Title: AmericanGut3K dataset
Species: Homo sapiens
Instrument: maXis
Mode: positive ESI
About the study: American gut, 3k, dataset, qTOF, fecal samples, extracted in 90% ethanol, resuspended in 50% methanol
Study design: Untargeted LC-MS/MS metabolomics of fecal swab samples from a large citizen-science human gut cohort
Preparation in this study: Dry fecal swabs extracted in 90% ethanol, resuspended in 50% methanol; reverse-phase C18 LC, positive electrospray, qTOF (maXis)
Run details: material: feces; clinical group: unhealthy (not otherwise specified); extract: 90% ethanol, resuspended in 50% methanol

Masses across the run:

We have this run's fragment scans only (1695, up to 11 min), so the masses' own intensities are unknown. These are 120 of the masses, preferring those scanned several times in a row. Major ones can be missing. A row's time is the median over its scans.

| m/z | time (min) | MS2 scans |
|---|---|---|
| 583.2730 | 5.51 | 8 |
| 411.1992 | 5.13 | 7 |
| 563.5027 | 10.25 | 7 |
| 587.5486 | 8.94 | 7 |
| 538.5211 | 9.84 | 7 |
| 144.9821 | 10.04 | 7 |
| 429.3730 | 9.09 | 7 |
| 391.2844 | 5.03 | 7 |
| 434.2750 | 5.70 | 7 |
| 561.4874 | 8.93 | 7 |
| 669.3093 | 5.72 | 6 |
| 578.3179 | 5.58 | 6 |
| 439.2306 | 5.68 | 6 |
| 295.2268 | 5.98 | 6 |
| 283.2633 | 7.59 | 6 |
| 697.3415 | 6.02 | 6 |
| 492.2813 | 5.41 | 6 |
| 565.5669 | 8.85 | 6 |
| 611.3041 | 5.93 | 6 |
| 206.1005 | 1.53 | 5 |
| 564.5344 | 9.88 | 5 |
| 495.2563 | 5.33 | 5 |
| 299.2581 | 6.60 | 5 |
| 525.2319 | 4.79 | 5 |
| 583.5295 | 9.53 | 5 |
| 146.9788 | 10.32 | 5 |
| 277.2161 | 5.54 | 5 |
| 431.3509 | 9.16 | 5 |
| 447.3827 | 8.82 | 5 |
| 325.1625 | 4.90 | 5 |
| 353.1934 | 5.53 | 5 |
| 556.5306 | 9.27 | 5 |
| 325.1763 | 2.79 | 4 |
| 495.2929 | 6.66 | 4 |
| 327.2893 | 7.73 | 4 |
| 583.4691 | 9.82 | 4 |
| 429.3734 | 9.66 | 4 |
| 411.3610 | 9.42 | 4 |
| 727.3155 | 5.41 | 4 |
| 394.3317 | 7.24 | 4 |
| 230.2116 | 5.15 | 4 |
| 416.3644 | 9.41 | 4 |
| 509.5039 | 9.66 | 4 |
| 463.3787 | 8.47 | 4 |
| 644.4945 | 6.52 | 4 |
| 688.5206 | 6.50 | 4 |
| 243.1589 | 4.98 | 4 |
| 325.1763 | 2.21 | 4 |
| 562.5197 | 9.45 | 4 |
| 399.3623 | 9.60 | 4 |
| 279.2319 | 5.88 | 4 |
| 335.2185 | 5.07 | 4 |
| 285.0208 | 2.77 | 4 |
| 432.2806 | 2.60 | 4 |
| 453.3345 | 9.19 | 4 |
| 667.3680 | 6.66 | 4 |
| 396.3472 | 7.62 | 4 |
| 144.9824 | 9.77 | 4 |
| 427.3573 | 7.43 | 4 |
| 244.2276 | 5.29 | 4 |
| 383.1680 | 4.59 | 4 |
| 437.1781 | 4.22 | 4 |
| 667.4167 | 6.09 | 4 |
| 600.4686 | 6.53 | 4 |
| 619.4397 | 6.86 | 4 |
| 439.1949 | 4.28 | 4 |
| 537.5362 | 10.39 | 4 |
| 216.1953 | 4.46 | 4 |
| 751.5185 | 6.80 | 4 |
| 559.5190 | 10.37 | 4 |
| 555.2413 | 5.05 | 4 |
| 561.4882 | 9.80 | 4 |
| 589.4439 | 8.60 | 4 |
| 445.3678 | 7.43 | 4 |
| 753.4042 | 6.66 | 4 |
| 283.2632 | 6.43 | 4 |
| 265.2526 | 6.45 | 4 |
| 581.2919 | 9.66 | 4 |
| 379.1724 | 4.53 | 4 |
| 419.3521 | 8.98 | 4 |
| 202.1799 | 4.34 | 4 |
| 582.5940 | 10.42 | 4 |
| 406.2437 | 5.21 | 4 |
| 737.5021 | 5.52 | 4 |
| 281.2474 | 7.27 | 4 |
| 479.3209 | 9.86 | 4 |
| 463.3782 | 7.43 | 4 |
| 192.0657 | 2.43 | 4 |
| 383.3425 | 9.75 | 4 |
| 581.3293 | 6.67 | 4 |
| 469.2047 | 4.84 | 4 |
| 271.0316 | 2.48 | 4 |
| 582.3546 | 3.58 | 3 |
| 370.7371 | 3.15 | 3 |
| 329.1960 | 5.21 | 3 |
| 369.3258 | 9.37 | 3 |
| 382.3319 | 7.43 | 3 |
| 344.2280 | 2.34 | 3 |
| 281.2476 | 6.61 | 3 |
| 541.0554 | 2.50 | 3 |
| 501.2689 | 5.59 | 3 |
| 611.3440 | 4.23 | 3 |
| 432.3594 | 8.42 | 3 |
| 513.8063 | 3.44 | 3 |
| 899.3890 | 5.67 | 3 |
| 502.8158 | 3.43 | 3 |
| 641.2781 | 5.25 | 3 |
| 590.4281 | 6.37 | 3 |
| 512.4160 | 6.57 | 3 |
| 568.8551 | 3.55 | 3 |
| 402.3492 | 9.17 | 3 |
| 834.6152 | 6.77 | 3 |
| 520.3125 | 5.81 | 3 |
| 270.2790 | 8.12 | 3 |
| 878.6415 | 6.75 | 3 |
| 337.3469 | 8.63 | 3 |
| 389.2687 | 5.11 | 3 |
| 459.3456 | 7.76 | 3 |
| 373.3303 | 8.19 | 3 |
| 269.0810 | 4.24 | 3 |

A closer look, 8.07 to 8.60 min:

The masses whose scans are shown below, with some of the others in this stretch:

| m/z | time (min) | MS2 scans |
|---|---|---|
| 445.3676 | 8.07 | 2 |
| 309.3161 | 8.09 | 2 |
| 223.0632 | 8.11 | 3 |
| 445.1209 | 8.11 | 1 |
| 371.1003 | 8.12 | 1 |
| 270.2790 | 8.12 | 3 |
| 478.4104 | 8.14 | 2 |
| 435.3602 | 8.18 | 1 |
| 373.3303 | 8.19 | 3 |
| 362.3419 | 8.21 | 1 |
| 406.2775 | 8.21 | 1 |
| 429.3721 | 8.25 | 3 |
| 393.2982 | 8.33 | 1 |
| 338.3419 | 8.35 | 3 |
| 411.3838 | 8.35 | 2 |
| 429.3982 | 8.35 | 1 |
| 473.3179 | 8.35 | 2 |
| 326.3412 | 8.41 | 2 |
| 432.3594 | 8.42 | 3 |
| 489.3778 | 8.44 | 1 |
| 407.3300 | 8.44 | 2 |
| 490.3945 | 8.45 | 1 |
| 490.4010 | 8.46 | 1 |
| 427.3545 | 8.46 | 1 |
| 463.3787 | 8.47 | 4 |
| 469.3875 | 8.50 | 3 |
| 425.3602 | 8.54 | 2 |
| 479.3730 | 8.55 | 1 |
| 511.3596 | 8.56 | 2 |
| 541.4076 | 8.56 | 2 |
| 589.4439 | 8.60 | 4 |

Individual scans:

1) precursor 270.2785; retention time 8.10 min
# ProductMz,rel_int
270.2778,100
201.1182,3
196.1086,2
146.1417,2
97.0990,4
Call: The ion is C17H36NO+. This scan alone may not settle the call.

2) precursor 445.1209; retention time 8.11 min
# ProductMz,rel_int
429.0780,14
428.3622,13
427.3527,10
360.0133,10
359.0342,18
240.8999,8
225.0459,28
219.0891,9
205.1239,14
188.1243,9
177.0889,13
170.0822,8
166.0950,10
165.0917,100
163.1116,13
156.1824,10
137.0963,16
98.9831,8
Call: Likely siloxane background ion. This scan alone may not settle the call. Estimated probability 0.93.

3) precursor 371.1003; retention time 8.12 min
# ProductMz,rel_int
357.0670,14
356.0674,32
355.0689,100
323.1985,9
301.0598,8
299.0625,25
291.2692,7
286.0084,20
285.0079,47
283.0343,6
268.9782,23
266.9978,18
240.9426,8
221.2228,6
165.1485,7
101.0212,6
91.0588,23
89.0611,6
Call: Likely siloxane background ion. Estimated probability 0.95.

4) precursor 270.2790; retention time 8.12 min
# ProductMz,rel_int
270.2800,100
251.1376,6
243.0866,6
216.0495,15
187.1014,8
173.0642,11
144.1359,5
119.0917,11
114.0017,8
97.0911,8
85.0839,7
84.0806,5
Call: Best ion formula, uncertain: C17H36NO+.

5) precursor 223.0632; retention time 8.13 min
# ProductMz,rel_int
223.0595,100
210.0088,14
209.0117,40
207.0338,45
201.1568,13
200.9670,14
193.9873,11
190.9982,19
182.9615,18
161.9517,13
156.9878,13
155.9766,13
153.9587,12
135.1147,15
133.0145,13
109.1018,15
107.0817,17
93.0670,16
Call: Likely siloxane background ion. This scan alone may not settle the call. Estimated probability 0.93.

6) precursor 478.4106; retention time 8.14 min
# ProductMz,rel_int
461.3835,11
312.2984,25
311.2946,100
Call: The ion is C26H56NO6+. Much of the strong signal is not assigned to this ion.

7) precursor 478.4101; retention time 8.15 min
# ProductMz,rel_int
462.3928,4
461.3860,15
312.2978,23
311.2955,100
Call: The ion is C26H56NO6+. Much of the strong signal is not assigned to this ion.

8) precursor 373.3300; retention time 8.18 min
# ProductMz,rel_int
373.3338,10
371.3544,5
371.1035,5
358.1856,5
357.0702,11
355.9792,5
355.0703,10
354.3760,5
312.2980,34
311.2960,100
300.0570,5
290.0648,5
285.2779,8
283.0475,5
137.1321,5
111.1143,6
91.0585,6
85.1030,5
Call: The ion is C22H45O4+. This scan alone may not settle the call.

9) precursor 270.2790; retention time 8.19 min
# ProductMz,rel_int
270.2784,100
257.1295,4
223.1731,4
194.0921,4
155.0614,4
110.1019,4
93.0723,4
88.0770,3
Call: Best ion formula, uncertain: C17H36NO+. This scan alone may not settle the call.

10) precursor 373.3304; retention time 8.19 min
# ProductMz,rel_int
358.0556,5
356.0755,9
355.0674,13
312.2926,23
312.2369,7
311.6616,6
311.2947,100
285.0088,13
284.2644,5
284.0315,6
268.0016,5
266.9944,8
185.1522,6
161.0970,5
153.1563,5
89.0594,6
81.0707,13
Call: C22H45O4+; most likely C22H44O4 as [M+H]+. No structure assigned. Estimated probability 0.73.
Peaks: 81.0707 C6H9+; 311.2947 C20H39O2+ (C2H6O2 lost)
Ranked candidates for C22H44O4 [M+H]+: 2-(2-hydroxyethoxy)ethyl octadecanoate, CCCCCCCCCCCCCCCCCC(=O)OCCOCCO (0.44); 2-(2-hydroxyethoxy)ethyl 16-methylheptadecanoate, CC(C)CCCCCCCCCCCCCCC(=O)OCCOCCO (0.08); 2-(2-hydroxyethoxy)ethyl 2-octyldecanoate, CCCCCCCCC(CCCCCCCC)C(=O)OCCOCCO (0.04); none of these (0.44)

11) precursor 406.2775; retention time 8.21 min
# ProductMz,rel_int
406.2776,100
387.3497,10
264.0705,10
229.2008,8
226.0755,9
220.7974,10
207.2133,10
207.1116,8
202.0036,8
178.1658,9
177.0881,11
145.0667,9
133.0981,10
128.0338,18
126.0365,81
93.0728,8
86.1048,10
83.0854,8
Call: Low-mass fragments fit 128.0338 C5H6NO3+, 83.0854 C6H11+.

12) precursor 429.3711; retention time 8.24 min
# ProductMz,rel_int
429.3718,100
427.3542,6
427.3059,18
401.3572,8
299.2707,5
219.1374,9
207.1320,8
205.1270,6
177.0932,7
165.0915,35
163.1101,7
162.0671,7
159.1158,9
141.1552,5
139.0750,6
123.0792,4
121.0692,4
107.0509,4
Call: The ion is C29H49O2+. This scan alone may not settle the call.

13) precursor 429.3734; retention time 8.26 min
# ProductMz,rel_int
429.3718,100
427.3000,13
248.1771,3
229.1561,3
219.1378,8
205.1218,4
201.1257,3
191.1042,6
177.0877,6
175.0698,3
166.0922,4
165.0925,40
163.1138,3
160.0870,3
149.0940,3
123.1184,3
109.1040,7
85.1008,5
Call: Best ion formula, uncertain: C29H49O2+.

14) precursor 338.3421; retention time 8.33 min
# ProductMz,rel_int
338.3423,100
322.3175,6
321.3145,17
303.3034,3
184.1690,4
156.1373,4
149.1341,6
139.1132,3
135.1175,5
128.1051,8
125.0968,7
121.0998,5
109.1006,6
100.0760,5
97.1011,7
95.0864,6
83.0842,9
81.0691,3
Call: A weak lead: FA 22:1 amide, C22H43NO, [M+H]+. This scan alone may not settle the call. Estimated probability 0.50.
Peaks: 81.0691 C6H9+; 95.0864 C7H11+; 97.1011 C7H13+; 100.0760 C5H10NO+; 109.1006 C8H13+; 125.0968 C8H13O+; 135.1175 C10H15+; 184.1690 C11H22NO+ (C11H22 lost); 321.3145 C22H41O+ (NH3 lost); 338.3423 C22H44NO+ precursor

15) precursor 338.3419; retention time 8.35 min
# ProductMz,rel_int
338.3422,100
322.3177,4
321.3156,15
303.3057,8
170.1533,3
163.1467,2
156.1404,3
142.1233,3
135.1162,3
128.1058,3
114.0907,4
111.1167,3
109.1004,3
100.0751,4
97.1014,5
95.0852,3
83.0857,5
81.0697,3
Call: A weak lead: FA 22:1 amide, C22H43NO, [M+H]+. Estimated probability 0.50.
Peaks: 81.0697 C6H9+; 83.0857 C6H11+; 95.0852 C7H11+; 97.1014 C7H13+; 100.0751 C5H10NO+; 109.1004 C8H13+; 111.1167 C8H15+; 114.0907 C6H12NO+; 135.1162 C10H15+; 142.1233 C8H16NO+ (C14H28 lost); 170.1533 C10H20NO+ (C12H24 lost); 303.3057 C22H39+ (H2O + NH3 lost); 321.3156 C22H41O+ (NH3 lost); 338.3422 C22H44NO+ precursor

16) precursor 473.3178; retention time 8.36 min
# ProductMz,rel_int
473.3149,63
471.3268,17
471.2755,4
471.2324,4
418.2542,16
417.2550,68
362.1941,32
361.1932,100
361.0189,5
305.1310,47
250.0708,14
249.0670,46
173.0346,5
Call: Losses from the precursor: C4H8 to 417.2550. Candidate ion formulas, none certain: C29H46O3P+, score 0.22.

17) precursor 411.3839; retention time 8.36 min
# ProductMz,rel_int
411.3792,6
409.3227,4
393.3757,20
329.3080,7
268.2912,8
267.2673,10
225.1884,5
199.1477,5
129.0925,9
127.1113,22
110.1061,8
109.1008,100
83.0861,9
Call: C26H51O3+; most likely C26H50O3 as [M+H]+. No structure assigned. This scan alone may not settle the call. Estimated probability 0.72.
Peaks: 83.0861 C6H11+; 109.1008 C8H13+; 127.1113 C8H15O+; 411.3792 C26H51O3+ precursor

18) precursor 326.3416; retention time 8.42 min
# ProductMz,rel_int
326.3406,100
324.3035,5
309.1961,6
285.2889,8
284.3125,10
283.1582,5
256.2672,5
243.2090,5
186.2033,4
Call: Best ion formula, uncertain: C21H44NO+. This scan alone may not settle the call.

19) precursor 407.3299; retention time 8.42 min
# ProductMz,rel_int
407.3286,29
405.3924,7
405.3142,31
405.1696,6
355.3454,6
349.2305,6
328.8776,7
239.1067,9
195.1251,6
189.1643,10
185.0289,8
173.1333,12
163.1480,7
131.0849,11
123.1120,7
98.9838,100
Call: Best ion formula, uncertain: C22H48O4P+. This scan alone may not settle the call. Estimated probability 0.68.
Peaks: 98.9838 H4O4P+; 131.0849 C10H11+; 163.1480 C12H19+; 173.1333 C13H17+; 189.1643 C14H21+; 407.3286 C22H48O4P+ precursor

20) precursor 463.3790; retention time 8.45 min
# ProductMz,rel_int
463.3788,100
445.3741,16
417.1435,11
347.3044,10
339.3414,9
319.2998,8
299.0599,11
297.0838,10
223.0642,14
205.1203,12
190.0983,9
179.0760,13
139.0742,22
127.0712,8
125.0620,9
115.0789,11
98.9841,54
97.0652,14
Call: Best ion formula, uncertain: C29H51O4+. This scan alone may not settle the call.

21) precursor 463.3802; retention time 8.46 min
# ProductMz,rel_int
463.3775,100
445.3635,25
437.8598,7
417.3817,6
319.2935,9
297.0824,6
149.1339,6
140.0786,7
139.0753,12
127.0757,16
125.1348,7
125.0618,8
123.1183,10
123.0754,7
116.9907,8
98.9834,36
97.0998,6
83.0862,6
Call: Low-mass fragments fit 127.0757 C7H11O2+.

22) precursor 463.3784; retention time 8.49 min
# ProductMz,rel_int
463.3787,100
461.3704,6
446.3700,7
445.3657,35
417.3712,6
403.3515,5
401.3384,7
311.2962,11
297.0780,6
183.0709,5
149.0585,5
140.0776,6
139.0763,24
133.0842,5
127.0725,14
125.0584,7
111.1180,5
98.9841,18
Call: Best ion formula, uncertain: C29H51O4+.

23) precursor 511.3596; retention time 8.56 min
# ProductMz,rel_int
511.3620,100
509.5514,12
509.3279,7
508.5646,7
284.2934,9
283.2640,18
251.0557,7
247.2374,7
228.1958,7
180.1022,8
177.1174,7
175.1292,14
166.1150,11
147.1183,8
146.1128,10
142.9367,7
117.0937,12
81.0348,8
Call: Best ion formula, uncertain: C27H52NaO7+. Another ion of the same compound would help confirm this.

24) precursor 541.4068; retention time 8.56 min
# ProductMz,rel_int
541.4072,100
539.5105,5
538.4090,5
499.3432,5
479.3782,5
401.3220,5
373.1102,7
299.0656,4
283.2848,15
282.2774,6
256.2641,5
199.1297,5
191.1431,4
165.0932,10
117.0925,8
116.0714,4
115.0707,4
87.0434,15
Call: Unknown.

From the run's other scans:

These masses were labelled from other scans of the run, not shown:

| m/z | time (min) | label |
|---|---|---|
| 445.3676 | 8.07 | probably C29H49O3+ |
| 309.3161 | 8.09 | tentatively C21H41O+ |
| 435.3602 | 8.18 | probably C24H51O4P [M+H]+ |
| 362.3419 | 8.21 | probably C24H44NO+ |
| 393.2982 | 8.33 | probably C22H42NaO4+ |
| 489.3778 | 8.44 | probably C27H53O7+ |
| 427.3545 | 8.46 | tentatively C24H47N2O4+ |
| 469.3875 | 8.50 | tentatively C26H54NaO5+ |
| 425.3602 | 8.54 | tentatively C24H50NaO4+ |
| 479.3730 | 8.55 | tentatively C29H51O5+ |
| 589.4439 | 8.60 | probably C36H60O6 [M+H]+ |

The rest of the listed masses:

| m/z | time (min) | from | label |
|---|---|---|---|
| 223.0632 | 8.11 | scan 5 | probably a siloxane background ion |
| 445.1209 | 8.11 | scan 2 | probably a siloxane background ion |
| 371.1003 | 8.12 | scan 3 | probably a siloxane background ion |
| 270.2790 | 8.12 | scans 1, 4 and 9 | probably C17H36NO+ |
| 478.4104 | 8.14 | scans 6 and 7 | probably C26H56NO6+ (the spectrum may be mixed) |
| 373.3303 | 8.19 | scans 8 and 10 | probably C22H44O4 [M+H]+ |
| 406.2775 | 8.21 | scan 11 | not assigned |
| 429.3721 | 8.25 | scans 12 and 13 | probably C29H49O2+ |
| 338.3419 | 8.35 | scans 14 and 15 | tentatively FA 22:1 amide, C22H43NO [M+H]+, usually a lab contaminant |
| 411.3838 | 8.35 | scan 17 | probably C26H50O3 [M+H]+ |
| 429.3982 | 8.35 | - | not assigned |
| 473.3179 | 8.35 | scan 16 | not assigned |
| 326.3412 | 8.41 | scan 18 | tentatively C21H44NO+ |
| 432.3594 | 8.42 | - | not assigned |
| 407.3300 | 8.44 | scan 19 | tentatively C22H48O4P+ |
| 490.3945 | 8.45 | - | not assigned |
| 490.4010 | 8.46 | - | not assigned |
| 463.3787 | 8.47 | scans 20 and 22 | tentatively C29H51O4+ |
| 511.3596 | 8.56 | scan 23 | tentatively C27H52NaO7+ |
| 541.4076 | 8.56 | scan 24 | not assigned |